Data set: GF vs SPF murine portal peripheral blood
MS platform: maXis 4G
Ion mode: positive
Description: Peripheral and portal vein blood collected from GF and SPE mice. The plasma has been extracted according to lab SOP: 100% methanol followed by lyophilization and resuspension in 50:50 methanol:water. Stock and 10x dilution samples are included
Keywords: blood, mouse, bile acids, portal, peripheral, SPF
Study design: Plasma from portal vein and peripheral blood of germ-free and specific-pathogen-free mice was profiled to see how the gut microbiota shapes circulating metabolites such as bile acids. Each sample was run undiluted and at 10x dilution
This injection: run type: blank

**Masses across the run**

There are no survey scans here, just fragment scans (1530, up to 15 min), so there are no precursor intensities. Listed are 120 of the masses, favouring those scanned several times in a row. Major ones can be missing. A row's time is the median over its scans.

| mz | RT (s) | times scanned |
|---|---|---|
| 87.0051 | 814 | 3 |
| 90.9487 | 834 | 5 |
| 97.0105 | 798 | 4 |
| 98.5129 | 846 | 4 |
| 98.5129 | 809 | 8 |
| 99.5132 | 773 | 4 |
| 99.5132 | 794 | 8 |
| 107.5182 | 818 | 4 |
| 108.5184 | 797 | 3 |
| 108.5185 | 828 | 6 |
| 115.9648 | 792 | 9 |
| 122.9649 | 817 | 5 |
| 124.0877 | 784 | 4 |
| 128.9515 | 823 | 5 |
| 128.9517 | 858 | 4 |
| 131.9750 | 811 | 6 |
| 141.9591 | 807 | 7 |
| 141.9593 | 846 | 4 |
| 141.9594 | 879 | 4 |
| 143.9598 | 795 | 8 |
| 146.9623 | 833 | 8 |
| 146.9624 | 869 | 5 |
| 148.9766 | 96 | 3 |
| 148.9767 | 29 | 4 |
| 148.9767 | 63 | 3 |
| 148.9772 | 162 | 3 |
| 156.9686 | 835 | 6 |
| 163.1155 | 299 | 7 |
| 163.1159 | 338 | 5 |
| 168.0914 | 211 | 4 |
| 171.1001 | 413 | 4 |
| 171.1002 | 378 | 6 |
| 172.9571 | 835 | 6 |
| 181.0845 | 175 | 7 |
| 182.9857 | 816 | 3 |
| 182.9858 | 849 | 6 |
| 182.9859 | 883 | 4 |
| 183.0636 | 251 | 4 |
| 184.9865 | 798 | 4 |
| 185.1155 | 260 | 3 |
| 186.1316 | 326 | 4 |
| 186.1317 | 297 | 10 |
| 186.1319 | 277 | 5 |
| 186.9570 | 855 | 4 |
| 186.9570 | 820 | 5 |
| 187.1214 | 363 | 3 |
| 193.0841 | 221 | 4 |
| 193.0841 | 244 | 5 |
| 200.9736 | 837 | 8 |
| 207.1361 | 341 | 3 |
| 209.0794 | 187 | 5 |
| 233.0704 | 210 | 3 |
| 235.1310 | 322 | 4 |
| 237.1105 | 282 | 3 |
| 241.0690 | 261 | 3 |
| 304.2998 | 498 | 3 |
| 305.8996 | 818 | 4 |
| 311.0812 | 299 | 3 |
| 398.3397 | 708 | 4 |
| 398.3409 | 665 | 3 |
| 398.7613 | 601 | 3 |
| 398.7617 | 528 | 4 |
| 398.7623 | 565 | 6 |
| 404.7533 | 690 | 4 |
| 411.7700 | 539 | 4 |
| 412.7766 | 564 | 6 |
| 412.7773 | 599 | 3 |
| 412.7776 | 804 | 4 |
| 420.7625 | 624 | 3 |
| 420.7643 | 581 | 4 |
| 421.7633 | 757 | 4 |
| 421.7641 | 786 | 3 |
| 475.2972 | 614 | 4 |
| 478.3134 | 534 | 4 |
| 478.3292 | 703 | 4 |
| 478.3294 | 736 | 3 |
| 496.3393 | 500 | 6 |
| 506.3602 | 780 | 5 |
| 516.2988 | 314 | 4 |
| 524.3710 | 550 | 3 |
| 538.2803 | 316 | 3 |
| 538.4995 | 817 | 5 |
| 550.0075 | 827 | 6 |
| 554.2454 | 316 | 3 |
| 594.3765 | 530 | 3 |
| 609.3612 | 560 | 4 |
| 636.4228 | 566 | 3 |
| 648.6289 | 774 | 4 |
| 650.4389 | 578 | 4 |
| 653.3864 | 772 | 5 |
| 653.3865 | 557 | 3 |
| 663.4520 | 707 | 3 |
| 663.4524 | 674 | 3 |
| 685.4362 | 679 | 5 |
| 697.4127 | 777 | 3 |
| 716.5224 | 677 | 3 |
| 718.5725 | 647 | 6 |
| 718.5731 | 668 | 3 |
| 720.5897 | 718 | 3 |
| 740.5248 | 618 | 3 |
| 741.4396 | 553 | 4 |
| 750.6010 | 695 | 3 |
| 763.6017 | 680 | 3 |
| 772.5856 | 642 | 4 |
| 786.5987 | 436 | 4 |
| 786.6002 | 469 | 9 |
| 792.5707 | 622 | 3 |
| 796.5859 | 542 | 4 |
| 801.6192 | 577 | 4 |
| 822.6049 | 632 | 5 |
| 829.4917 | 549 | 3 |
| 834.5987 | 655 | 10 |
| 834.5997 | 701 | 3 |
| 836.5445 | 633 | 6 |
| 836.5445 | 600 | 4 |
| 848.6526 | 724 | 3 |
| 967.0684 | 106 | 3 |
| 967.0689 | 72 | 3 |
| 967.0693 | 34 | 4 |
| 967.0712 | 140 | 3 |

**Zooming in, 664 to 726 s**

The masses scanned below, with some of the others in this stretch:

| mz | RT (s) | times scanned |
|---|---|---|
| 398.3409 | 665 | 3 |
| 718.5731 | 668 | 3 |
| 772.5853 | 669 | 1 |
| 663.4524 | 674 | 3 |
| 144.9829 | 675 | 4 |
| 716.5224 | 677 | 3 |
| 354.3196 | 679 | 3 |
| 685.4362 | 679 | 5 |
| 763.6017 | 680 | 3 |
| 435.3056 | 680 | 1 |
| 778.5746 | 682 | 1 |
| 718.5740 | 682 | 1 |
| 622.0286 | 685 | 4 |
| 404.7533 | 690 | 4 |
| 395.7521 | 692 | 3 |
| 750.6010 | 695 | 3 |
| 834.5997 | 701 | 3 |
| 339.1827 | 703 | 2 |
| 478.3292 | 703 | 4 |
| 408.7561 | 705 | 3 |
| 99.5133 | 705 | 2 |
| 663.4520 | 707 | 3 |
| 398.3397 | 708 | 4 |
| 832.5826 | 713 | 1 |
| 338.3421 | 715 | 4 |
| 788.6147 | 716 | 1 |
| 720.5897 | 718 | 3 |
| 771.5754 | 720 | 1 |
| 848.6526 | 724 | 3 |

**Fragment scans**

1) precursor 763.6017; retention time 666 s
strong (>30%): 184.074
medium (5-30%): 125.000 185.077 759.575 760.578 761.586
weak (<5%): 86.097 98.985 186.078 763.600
A weak lead: PC 34:0, C42H84NO8P, [M+H]+. The selected precursor is its M+1 isotope peak.

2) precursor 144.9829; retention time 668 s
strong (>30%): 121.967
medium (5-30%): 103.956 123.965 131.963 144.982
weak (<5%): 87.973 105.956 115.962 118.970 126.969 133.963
Reads as inorganic or metal-containing ion.

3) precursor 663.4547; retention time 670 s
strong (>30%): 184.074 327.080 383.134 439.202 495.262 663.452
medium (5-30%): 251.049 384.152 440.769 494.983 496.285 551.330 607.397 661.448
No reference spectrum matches. Formula: undetermined. Precursor loses C4H8 to 607.397.

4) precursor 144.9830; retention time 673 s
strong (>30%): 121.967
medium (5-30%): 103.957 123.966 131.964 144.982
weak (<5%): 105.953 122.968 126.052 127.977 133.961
Reads as inorganic or metal-containing ion. This scan alone may not settle the call.

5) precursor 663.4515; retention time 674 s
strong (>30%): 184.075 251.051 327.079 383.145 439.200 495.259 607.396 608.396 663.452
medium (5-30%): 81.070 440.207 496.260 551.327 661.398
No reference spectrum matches. Formula: undetermined.

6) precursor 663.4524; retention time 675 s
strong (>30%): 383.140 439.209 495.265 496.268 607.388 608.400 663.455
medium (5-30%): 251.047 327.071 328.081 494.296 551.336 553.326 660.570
The ion is C42H64O4P+.

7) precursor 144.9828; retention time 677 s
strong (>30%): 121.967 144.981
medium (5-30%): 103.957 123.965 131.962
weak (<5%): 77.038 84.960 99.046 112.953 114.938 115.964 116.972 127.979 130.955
Reads as inorganic or metal-containing ion.

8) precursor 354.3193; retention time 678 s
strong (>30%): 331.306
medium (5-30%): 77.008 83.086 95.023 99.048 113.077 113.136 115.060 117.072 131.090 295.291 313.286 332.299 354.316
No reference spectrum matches. Formula: undetermined.

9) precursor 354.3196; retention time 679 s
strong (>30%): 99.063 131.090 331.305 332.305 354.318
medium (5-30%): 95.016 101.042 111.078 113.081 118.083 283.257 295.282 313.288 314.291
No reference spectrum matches. Formula: undetermined.

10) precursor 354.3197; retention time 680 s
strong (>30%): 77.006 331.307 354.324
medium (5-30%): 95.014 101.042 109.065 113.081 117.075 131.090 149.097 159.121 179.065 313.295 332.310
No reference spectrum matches. Formula: undetermined.

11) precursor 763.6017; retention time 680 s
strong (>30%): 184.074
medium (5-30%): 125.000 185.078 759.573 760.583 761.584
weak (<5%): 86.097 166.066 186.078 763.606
A weak lead: PC 34:0, C42H84NO8P, [M+H]+. The selected precursor is its M+1 isotope peak.

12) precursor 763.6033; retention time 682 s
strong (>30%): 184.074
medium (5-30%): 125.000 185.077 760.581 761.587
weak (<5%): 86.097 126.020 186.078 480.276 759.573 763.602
A weak lead: PC 34:0, C42H84NO8P, [M+H]+. The selected precursor is its M+1 isotope peak.

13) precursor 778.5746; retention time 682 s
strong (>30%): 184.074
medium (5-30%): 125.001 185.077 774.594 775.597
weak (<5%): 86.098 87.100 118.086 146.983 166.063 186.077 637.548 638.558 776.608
C45H81NO7P+; most likely C45H80NO7P as [M+H]+. No structure assigned.
Peak assignments: 125.001 C2H6O4P+; 184.074 C5H15NO4P+

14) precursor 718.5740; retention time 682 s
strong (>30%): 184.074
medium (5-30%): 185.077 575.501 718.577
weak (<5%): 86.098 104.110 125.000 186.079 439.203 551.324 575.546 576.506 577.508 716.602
[M+H]+ of PC O-32:1, C40H80NO7P (rule-based lipid annotation).
Peak assignments: 184.074 C5H15NO4P+; 718.577 precursor

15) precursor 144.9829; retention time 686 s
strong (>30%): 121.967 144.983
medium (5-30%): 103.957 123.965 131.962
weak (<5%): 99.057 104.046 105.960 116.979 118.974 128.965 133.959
Ion formula probably C5H2N2NaS+. The call may need more than this one scan. Much of the strong signal is not assigned to this ion.

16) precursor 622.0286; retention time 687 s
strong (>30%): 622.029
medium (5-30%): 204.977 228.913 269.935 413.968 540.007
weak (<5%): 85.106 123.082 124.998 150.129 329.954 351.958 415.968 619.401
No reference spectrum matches. Formula: undetermined.

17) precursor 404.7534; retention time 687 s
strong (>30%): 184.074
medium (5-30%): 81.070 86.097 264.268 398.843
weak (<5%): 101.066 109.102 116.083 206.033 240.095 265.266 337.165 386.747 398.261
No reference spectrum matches. Formula: undetermined.

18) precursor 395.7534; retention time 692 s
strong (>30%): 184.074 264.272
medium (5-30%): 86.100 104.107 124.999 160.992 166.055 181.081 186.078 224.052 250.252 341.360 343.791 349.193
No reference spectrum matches. Formula: undetermined.

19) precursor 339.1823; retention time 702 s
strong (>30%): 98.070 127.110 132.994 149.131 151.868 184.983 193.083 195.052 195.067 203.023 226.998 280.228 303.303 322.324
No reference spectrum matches. Formula: undetermined.

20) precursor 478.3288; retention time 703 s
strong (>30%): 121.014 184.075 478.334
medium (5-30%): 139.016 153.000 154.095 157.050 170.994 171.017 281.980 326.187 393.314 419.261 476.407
Ion formula probably C24H49NO6P+.

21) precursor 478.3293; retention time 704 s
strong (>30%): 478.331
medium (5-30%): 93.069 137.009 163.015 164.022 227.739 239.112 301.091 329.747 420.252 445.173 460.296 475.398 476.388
Ion formula probably C24H49NO6P+. This scan alone may not settle the call.

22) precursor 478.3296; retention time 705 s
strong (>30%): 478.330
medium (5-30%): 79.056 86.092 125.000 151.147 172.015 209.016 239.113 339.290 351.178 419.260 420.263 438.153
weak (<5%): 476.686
A weak lead: LPC 16:0, C24H50NO7P, [M+H-H2O]+.

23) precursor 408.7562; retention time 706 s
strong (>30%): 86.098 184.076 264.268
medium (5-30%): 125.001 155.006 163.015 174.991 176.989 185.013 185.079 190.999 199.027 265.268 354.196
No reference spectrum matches. Formula: undetermined.

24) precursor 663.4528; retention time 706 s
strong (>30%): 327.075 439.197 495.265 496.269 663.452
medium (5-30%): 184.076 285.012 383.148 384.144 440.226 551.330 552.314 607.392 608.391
The ion is C42H64O4P+. Much of the strong signal is not assigned to this ion.

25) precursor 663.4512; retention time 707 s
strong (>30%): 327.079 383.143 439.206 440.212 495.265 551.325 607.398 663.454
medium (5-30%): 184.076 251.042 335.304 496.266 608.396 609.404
The ion is C42H64O4P+. This scan alone may not settle the call.

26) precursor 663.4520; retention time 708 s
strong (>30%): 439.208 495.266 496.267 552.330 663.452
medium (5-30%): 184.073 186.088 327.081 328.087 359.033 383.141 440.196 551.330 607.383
C42H64O4P+; most likely C42H63O4P as [M+H]+. No structure assigned.
Chance of each structure for C42H63O4P [M+H]+: 20% Tris(2,4-di-tert-butylphenyl)phosphate, CC(C)(C)c1ccc(OP(=O)(Oc2ccc(C(C)(C)C)cc2C(C)(C)C)Oc2ccc(C(C)(C)C)cc2C(C)(C)C)c(C(C)(C)C)c1; 80% not listed
Peak assignments: 328.087 C18H17O4P+•; 383.141 C22H24O4P+; 439.208 C26H32O4P+; 495.266 C30H40O4P+; 551.330 C34H48O4P+; 663.452 precursor

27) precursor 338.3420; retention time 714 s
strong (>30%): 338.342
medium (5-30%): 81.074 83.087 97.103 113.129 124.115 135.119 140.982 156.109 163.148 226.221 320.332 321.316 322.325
The ion is C22H44NO+.

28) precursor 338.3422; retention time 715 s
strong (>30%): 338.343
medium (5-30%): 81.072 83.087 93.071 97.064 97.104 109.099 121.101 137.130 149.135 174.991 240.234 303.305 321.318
The ion is C22H44NO+.

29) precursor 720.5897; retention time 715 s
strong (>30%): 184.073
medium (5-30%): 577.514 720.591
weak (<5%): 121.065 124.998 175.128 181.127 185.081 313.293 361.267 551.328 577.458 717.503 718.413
Lipid: PC O-32:0 (C40H82NO7P, [M+H]+).
Peak assignments: 185.081 C9H13O4+; 720.591 precursor

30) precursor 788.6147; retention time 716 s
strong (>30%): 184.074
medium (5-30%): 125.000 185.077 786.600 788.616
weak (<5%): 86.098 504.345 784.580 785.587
phosphatidylcholine; PC 36:1; C44H86NO8P; [M+H]+. Only the total of carbons and double bonds is known.
Peak assignments: 125.000 C2H6O4P+; 184.074 C5H15NO4P+; 788.616 precursor

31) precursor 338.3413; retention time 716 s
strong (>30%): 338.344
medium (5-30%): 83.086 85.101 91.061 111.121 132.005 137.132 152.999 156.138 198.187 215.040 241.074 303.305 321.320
Ion formula probably C22H44NO+.

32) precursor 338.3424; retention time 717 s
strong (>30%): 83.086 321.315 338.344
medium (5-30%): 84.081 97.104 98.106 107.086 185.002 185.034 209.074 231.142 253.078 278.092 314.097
Ion formula probably C22H44NO+.

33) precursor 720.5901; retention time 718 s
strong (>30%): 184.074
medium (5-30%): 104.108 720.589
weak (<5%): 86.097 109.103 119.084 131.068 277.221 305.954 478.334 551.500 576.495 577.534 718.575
Lipid: PC O-32:0 (C40H82NO7P, [M+H]+).
Peak assignments: 104.108 C5H14NO+; 184.074 C5H15NO4P+; 720.589 precursor

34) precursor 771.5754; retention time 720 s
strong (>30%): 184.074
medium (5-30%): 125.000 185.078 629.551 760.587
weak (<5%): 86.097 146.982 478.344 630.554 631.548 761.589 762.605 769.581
Ion formula probably C43H81NO8P+.

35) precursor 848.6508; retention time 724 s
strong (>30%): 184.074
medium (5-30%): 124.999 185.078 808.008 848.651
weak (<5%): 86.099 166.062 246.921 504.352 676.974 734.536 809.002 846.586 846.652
Lipid: PC O-42:6 (C50H90NO7P, [M+H]+).
Peak assignments: 184.074 C5H15NO4P+; 848.651 precursor

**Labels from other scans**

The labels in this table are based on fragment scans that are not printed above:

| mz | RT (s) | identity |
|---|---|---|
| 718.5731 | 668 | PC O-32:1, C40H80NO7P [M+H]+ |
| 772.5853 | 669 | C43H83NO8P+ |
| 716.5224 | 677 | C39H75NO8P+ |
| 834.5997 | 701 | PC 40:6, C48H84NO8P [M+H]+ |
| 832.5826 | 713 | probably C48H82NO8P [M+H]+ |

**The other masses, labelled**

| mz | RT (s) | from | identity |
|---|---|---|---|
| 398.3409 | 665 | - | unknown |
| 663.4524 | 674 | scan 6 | probably C42H64O4P+ |
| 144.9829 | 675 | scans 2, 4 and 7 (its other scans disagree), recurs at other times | probably an inorganic or metal-containing ion (perhaps background, or a peak's tail) |
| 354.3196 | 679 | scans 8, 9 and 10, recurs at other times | unknown (perhaps background, or a peak's tail) |
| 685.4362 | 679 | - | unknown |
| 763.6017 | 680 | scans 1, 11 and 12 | perhaps an isotope peak of C42H85NO8P+ |
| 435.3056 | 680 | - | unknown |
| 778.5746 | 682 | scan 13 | probably C45H80NO7P [M+H]+ |
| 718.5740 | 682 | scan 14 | PC O-32:1, C40H80NO7P [M+H]+ |
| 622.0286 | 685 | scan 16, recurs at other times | unknown (perhaps background, or a peak's tail) |
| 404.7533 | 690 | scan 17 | unknown |
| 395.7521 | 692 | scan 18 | unknown |
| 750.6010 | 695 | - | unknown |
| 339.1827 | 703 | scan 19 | unknown |
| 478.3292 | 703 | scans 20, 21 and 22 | tentatively LPC 16:0, C24H50NO7P [M+H-H2O]+ |
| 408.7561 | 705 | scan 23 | unknown |
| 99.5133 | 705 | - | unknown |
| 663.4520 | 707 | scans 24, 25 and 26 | probably C42H63O4P [M+H]+ |
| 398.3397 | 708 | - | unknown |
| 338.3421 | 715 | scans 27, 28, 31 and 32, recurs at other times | probably C22H44NO+ (perhaps background, or a peak's tail) |
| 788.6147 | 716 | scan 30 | PC 36:1, C44H86NO8P [M+H]+ |
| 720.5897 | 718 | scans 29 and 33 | PC O-32:0, C40H82NO7P [M+H]+ |
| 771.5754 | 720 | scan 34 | perhaps an isotope peak of C43H81NO8P+ |
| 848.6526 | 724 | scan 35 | PC O-42:6, C50H90NO7P [M+H]+ |